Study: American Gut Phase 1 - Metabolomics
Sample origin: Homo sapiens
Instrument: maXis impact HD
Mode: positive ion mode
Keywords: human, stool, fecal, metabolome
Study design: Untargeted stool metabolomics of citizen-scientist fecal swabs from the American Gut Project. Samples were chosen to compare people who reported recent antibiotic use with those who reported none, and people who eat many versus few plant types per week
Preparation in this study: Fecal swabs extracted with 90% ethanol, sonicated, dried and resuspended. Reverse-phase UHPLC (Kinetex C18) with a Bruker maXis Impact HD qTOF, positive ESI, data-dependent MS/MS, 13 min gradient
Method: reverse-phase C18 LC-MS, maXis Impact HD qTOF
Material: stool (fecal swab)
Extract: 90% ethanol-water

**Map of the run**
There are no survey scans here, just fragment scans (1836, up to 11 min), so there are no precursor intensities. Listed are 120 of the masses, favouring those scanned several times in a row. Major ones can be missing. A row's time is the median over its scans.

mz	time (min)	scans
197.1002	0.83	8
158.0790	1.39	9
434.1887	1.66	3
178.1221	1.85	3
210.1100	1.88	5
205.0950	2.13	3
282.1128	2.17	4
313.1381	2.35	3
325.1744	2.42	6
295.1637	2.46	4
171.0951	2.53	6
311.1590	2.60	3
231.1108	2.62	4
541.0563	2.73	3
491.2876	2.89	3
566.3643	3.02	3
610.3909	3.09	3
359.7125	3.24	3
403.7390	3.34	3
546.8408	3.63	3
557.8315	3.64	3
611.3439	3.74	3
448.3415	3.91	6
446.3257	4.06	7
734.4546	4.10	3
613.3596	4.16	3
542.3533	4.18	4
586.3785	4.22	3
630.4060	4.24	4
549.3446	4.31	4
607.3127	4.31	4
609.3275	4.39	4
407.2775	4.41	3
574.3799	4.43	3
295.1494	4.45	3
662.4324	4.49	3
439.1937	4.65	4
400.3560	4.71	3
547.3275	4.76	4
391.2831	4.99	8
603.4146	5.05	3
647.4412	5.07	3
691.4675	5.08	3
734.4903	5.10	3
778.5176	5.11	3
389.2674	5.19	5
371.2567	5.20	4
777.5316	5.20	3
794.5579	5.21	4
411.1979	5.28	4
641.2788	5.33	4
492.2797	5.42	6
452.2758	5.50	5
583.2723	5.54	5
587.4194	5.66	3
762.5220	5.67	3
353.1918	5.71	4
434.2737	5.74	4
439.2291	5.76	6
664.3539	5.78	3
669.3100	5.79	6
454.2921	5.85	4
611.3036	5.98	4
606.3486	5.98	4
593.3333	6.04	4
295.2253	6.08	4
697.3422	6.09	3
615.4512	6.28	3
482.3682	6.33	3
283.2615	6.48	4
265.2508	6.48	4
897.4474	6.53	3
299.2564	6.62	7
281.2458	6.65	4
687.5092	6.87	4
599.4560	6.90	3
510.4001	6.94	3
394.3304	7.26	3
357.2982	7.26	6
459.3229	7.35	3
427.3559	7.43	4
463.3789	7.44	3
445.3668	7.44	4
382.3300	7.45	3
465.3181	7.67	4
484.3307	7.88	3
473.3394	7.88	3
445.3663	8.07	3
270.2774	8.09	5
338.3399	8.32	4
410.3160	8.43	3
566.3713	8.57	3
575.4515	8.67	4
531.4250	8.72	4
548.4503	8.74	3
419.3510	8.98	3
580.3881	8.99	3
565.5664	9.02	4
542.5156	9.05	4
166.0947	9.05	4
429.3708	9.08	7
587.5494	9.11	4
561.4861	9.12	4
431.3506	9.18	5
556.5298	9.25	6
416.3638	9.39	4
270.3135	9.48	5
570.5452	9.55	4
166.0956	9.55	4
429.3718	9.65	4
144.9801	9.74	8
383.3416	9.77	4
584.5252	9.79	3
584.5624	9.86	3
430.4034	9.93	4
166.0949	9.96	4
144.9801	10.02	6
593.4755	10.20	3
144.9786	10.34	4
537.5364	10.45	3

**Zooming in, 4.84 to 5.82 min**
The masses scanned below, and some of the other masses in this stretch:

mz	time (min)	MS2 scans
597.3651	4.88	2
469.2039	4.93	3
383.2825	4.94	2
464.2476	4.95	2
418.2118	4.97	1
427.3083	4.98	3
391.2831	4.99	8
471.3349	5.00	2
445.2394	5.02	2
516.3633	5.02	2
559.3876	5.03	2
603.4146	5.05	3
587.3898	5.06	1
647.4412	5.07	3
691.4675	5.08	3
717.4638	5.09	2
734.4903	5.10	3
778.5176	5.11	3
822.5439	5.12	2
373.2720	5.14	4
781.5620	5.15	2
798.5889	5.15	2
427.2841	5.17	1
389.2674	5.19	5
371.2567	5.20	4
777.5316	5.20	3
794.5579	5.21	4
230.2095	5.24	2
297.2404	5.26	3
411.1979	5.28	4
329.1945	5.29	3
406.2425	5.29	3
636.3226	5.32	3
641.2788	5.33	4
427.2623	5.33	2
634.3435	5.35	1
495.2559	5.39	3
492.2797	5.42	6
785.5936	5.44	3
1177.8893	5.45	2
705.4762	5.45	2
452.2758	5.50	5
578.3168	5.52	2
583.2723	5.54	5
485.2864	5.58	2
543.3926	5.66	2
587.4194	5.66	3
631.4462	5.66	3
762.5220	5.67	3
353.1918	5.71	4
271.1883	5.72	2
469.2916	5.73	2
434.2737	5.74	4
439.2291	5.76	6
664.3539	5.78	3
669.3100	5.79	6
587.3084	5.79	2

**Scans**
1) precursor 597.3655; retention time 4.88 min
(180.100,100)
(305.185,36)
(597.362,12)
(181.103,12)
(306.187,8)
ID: [M+H]+ of C33H48N4O6, probably Stercobilinogen, CCC1C(=O)NC(Cc2[nH]c(Cc3[nH]c(CC4NC(=O)C(C)C4CC)c(C)c3CCC(=O)O)c(CCC(=O)O)c2C)C1C.
Chance of each structure for C33H48N4O6 [M+H]+:
  Stercobilinogen, CCC1C(=O)NC(Cc2[nH]c(Cc3[nH]c(CC4NC(=O)C(C)C4CC)c(C)c3CCC(=O)O)c(CCC(=O)O)c2C)C1C (0.72)
  none of these (0.28)
Peak assignments:
  597.362 C33H49N4O6+ precursor
  180.100 C10H14NO2+

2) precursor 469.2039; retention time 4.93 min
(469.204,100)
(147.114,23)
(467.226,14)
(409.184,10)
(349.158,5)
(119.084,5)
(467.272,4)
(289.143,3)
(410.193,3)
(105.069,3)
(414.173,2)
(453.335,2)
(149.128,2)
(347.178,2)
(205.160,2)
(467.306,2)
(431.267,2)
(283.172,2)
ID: Best ion formula, uncertain: C21H34NaO10+. This scan alone may not settle the call.
Peak assignments:
  469.204 C21H34NaO10+ precursor
  409.184 C21H29O8+
  347.178 C18H28NaO5+ loss of C3H6O5
  283.172 C12H27O7+ loss of C9H7NaO3
  119.084 C9H11+
  105.069 C8H9+

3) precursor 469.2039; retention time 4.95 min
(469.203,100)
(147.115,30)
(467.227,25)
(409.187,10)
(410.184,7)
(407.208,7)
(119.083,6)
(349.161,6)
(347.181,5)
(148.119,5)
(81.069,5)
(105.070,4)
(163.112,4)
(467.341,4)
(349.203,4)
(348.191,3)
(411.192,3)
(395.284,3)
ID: Best ion formula, uncertain: C21H34NaO10+. This scan alone may not settle the call.
Peak assignments:
  469.203 C21H34NaO10+ precursor
  411.192 C19H32NaO8+ loss of C2H2O2
  163.112 C11H15O+
  147.115 C11H15+
  105.070 C8H9+
  81.069 C6H9+

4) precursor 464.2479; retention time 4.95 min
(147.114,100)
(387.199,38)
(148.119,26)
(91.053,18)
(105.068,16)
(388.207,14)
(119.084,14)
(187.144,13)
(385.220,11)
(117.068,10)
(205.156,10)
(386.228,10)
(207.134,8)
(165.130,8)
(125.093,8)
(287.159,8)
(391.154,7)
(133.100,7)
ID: Best ion formula, uncertain: C21H38NO10+.
Peak assignments:
  391.154 C17H27O10+ loss of C4H11N
  387.199 C19H31O8+ loss of C2H7NO2
  385.220 C20H33O7+ loss of CH5NO3
  287.159 C18H23O3+
  207.134 C13H19O2+
  205.156 C14H21O+
  147.114 C11H15+
  133.100 C10H13+
  119.084 C9H11+
  117.068 C9H9+
  105.068 C8H9+
  91.053 C7H7+

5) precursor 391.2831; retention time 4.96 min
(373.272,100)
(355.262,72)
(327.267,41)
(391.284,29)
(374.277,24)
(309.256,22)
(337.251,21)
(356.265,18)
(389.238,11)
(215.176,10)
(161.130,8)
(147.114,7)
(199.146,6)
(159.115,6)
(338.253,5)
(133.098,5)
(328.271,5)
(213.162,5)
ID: Tentatively 12-Ketolithocholic acid, CC(CCC(=O)O)C1CCC2C3CCC4CC(O)CCC4(C)C3CC(=O)C12C (C24H38O4, [M+H]+).
Chance of each structure for C24H38O4 [M+H]+:
  12-Ketolithocholic acid, CC(CCC(=O)O)C1CCC2C3CCC4CC(O)CCC4(C)C3CC(=O)C12C (0.59)
  CC(CCC(=O)O)C1CCC2C3CCC4CCCCC4(C)C3C(=O)C(O)C12C (0.07)
  3beta-Hydroxy-11-oxo-5beta-cholan-24-oic Acid, CC(CCC(=O)O)C1CCC2C3CCC4CC(O)CCC4(C)C3C(=O)CC12C (0.04)
  3a,7k-chenodeoxy-cholic-acid, CC(CCC(=O)O)C1CCC2C3C(=O)CC4CC(O)CCC4(C)C3CCC12C (0.04)
  7beta-Hydroxy-12-oxo-5beta-cholan-24-oic Acid, CC(CCC(=O)O)C1CCC2C3C(O)CC4CCCCC4(C)C3CC(=O)C12C (0.04)
  none of these (0.22)
Peak assignments:
  391.284 C24H39O4+ precursor
  373.272 C24H37O3+ loss of H2O
  355.262 C24H35O2+ loss of 2 H2O
  337.251 C24H33O+ loss of 3 H2O
  327.267 C23H35O+ loss of CH2O2 + H2O
  309.256 C23H33+
  215.176 C16H23+ loss of C8H16O4
  213.162 C16H21+ loss of C8H18O4
  199.146 C15H19+ loss of C9H20O4
  161.130 C12H17+
  159.115 C12H15+
  147.114 C11H15+

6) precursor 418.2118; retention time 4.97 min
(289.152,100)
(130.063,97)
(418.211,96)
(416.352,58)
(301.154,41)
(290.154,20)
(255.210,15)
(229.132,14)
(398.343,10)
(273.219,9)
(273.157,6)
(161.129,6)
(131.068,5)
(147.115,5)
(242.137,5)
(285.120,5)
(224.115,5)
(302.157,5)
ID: C25H28N3O3+; most likely C25H27N3O3 as [M+H]+. No structure assigned.
Peak assignments:
  418.211 C25H28N3O3+ precursor
  289.152 C16H21N2O3+ loss of C9H7N
  285.120 C16H17N2O3+ loss of C9H11N
  273.157 C16H21N2O2+ loss of C9H7NO
  229.132 C14H17N2O+ loss of C11H11NO2
  224.115 C14H14N3+ loss of C11H14O3
  147.115 C11H15+
  130.063 C9H8N+

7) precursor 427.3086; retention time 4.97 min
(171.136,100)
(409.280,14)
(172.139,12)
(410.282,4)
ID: Candidate ion formulas, none certain: C22H43N4O2S+, score 0.12.

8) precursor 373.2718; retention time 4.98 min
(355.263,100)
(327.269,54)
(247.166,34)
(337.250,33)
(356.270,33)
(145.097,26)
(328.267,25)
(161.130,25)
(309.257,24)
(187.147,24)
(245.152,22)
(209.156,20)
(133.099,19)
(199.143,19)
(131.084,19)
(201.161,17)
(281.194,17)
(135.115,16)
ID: Losses from the precursor: 2 H2O to 337.250, CH2O2 + H2O to 309.257.

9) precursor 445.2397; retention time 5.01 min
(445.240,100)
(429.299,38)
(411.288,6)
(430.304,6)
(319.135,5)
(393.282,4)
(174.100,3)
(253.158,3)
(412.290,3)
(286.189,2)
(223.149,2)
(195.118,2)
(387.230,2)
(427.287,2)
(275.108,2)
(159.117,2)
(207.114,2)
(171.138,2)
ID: Best ion formula, uncertain: C20H38NaO9+. This scan alone may not settle the call.

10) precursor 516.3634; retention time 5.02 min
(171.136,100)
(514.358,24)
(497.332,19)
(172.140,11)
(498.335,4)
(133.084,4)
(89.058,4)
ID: Candidate ion formulas, none certain: C26H50N3O7+, score 0.22; C31H50NO5+, score 0.17.

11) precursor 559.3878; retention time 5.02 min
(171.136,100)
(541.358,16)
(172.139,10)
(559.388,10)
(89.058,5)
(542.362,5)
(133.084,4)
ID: Candidate ion formulas, none certain: C29H55N2O8+, score 0.11.

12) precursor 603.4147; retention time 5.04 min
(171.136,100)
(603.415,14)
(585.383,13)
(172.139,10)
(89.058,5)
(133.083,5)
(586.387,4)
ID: Candidate ion formulas, none certain: C31H59N2O9+, score 0.12. By mass alone: 89.058 C4H9O2+.

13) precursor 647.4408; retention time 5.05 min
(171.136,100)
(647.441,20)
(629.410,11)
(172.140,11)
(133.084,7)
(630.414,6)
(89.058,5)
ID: Candidate ion formulas, none certain: C40H59N2O5+, score 0.26. By mass alone: 89.058 C4H9O2+.

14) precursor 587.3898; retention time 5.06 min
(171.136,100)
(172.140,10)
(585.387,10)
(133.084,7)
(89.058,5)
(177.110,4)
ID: Best ion formula, uncertain: C35H55O7+. This ion alone may not settle the call.
Peak assignments:
  171.136 C10H19O2+

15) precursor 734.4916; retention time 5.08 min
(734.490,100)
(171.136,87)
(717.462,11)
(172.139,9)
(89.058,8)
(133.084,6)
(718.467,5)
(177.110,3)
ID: [M+NH4]+ of C34H68O15, probably CCCCCCCC(=O)OCCOCCOCCOCCOCCOCCOCCOCCOCCOCCOCCOCCOCCO.
Chance of each structure for C34H68O15 [M+NH4]+:
  CCCCCCCC(=O)OCCOCCOCCOCCOCCOCCOCCOCCOCCOCCOCCOCCOCCO (0.74)
  CCCCC(CC)C(=O)OCCOCCOCCOCCOCCOCCOCCOCCOCCOCCOCCOCCOCCO (0.04)
  none of these (0.22)
Peak assignments:
  734.490 C34H72NO15+ precursor
  717.462 C34H69O15+ loss of NH3
  171.136 C10H19O2+ from *CCOC(=O)CCCCCCC
  133.084 C6H13O3+ from *CCOCCOCCO
  89.058 C4H9O2+ from *CCOCCO

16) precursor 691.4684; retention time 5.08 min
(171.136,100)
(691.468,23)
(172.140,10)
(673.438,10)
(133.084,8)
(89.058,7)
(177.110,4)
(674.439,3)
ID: Best ion formula, uncertain: C32H68NO14+. What was isolated is the M+1 isotope of that ion.

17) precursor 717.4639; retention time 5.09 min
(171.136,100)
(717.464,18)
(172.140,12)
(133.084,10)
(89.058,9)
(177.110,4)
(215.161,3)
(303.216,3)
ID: Appears at about the same time as scan 15, and together they fit one molecule, C34H68O15, as [M+NH4]+ there and [M+H]+ here. [M+H]+ of C34H68O15, probably CCCCCCCC(=O)OCCOCCOCCOCCOCCOCCOCCOCCOCCOCCOCCOCCOCCO.
Chance of each structure for C34H68O15 [M+H]+:
  CCCCCCCC(=O)OCCOCCOCCOCCOCCOCCOCCOCCOCCOCCOCCOCCOCCO (0.75)
  none of these (0.25)
Peak assignments:
  717.464 C34H69O15+ precursor
  177.110 C8H17O4+ from *CCOCCOCCOCCO
  171.136 C10H19O2+ from *CCOC(=O)CCCCCCC
  133.084 C6H13O3+ from *CCOCCOCCO
  89.058 C4H9O2+ from *CCOCCO

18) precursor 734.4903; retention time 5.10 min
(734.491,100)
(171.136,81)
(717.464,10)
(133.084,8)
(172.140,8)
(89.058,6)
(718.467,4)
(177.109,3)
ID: Losses from the precursor: NH3 to 717.464. By mass alone: 89.058 C4H9O2+.

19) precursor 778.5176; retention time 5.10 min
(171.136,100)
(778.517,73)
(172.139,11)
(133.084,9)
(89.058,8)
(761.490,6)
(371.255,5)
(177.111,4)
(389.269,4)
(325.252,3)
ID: [M+NH4]+ of C36H72O16, probably CCCCCCCC(=O)OCCOCCOCCOCCOCCOCCOCCOCCOCCOCCOCCOCCOCCOCCO.
Chance of each structure for C36H72O16 [M+NH4]+:
  CCCCCCCC(=O)OCCOCCOCCOCCOCCOCCOCCOCCOCCOCCOCCOCCOCCOCCO (0.72)
  CCCCC(CC)C(=O)OCCOCCOCCOCCOCCOCCOCCOCCOCCOCCOCCOCCOCCOCCO (0.04)
  none of these (0.24)
Peak assignments:
  778.517 C36H76NO16+ precursor
  371.255 C24H35O3+
  177.111 C8H17O4+ from *CCOCCOCCOCCO
  171.136 C10H19O2+ from *CCOC(=O)CCCCCCC
  133.084 C6H13O3+ from *CCOCCOCCO
  89.058 C4H9O2+ from *CCOCCO

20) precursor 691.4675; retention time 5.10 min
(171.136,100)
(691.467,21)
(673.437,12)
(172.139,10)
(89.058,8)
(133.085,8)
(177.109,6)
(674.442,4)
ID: Tentatively CCCCCCCC(=O)OCCOCCOCCOCCOCCOCCOCCOCCOCCOCCOCCOCCO (C32H64O14, [M+NH4]+). What was isolated is the M+1 isotope of that ion.

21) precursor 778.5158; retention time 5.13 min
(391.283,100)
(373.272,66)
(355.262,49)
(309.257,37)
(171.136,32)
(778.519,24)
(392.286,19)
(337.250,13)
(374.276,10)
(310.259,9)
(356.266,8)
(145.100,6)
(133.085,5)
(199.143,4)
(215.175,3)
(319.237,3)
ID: Tentatively CCCCCCCC(=O)OCCOCCOCCOCCOCCOCCOCCOCCOCCOCCOCCOCCOCCOCCO (C36H72O16, [M+NH4]+). Likely class: Fatty Acyls. This scan alone may not settle the call.
Chance of each structure for C36H72O16 [M+NH4]+:
  CCCCCCCC(=O)OCCOCCOCCOCCOCCOCCOCCOCCOCCOCCOCCOCCOCCOCCO (0.67)
  CCCCC(CC)C(=O)OCCOCCOCCOCCOCCOCCOCCOCCOCCOCCOCCOCCOCCOCCO (0.03)
  none of these (0.30)
Peak assignments:
  391.283 C24H39O4+
  373.272 C24H37O3+
  355.262 C24H35O2+
  337.250 C24H33O+
  309.257 C23H33+
  171.136 C10H19O2+
  145.100 C11H13+
  133.085 C6H13O3+

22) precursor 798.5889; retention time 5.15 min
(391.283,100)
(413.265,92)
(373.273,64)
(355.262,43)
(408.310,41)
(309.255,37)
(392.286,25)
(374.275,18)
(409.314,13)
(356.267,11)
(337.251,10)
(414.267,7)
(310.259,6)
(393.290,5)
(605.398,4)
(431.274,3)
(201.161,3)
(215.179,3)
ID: Best ion formula, uncertain: C48H80NO8+. This ion alone may not settle the call.
Peak assignments:
  413.265 C26H37O4+
  408.310 C24H42NO4+
  355.262 C24H35O2+
  337.251 C24H33O+
  309.255 C23H33+

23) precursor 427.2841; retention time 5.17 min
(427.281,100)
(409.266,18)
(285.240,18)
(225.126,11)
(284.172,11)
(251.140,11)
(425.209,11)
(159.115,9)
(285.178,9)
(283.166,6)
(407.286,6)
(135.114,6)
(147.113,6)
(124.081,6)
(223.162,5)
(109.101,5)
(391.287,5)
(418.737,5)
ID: Best ion formula, uncertain: C27H39O4+. This scan alone may not settle the call.

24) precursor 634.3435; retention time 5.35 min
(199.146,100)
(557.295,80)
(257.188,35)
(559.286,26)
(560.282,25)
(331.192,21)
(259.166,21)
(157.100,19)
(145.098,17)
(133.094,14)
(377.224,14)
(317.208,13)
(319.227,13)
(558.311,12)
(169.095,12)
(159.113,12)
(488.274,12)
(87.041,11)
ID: Best ion formula, uncertain: C30H52NO13+. This ion alone may not settle the call.
Peak assignments:
  558.311 C24H48NO13+ loss of C6H4
  557.295 C28H45O11+ loss of C2H7NO2
  317.208 C20H29O3+
  259.166 C17H23O2+
  257.188 C18H25O+
  199.146 C15H19+
  157.100 C12H13+

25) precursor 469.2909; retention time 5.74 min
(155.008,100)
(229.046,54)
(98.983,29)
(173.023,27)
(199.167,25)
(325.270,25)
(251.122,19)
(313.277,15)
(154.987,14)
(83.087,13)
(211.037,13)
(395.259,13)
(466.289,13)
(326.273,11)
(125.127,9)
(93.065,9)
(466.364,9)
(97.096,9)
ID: A weak lead: LPG O-16:1, C22H45O8P, [M+H]+.
Peak assignments:
  325.270 C20H37O3+
  199.167 C12H23O2+
  155.008 C3H8O5P+
  154.987 C6H4O3P+
  98.983 H4O4P+

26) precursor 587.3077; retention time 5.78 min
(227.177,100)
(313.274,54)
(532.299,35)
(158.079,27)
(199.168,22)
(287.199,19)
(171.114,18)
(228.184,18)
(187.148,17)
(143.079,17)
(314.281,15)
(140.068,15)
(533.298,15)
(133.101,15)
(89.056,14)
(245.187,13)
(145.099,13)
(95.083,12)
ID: Best ion formula, uncertain: C29H47O12+. This scan alone may not settle the call.
Peak assignments:
  313.274 C19H37O3+
  287.199 C19H27O2+
  245.187 C17H25O+
  227.177 C17H23+
  199.168 C12H23O2+
  171.114 C13H15+
  145.099 C11H13+
  133.101 C10H13+
  95.083 C7H11+

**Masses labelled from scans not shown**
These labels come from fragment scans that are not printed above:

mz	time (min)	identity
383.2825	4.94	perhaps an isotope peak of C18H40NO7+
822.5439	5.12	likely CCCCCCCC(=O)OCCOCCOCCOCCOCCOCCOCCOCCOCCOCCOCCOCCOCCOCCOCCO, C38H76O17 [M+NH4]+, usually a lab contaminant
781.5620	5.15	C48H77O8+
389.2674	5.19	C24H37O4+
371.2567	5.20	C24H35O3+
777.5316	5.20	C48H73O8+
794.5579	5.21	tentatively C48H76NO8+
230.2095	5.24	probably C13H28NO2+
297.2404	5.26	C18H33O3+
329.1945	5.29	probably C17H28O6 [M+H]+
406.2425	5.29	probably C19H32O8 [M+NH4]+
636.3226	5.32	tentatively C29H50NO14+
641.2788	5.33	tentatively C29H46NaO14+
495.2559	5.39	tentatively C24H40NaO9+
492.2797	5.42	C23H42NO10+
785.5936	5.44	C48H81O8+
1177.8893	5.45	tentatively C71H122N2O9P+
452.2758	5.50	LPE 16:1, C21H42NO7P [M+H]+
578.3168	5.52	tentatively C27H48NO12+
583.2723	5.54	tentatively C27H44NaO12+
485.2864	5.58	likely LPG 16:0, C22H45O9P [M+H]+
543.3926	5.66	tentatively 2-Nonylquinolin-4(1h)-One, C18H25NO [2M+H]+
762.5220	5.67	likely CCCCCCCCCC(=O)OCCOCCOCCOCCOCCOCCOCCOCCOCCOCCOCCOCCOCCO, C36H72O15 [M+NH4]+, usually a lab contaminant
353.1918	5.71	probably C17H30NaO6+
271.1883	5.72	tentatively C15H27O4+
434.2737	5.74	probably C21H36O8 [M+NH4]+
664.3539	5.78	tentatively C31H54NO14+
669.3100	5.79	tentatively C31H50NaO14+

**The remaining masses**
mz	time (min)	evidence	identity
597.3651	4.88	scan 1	likely Stercobilinogen, C33H48N4O6 [M+H]+
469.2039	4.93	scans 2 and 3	tentatively C21H34NaO10+
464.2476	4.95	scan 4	tentatively C21H38NO10+
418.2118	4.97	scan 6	probably C25H27N3O3 [M+H]+
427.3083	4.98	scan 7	not assigned
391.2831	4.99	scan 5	tentatively 12-Ketolithocholic acid, C24H38O4 [M+H]+
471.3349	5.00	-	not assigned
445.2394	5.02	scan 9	tentatively C20H38NaO9+
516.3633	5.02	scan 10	not assigned
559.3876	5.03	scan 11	not assigned
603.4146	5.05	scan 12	not assigned
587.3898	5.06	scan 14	tentatively C35H55O7+
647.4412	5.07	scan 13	not assigned
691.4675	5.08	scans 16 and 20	perhaps an isotope peak of C32H68NO14+
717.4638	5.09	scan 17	likely CCCCCCCC(=O)OCCOCCOCCOCCOCCOCCOCCOCCOCCOCCOCCOCCOCCO, C34H68O15 [M+H]+, usually a lab contaminant
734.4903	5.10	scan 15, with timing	probably [M+NH4]+ of the molecule that gives 717.4638 (C34H68O15), usually a lab contaminant
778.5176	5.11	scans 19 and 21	likely CCCCCCCC(=O)OCCOCCOCCOCCOCCOCCOCCOCCOCCOCCOCCOCCOCCOCCO, C36H72O16 [M+NH4]+, usually a lab contaminant
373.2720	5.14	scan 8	not assigned
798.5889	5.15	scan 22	tentatively C48H80NO8+
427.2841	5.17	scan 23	tentatively C27H39O4+
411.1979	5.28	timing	probably [M+Na]+ of the molecule that gives 406.2425 (C19H32O8)
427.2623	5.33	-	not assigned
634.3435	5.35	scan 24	tentatively C30H52NO13+
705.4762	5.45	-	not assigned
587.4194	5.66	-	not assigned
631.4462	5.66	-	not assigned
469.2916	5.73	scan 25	tentatively LPG O-16:1, C22H45O8P [M+H]+
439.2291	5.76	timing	probably [M+Na]+ of the molecule that gives 434.2737 (C21H36O8)
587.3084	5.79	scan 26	tentatively C29H47O12+

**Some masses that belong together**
- At 5.09 min, 2 masses probably come from one molecule, likely CCCCCCCC(=O)OCCOCCOCCOCCOCCOCCOCCOCCOCCOCCOCCOCCOCCO (C34H68O15), usually a lab contaminant: 717.4638 [M+H]+ and 734.4903 [M+NH4]+.
- At 5.29 min, 2 masses probably come from one molecule, C19H32O8: 406.2425 [M+NH4]+ and 411.1979 [M+Na]+.
- At 5.74 min, 2 masses probably come from one molecule, C21H36O8: 434.2737 [M+NH4]+ and 439.2291 [M+Na]+.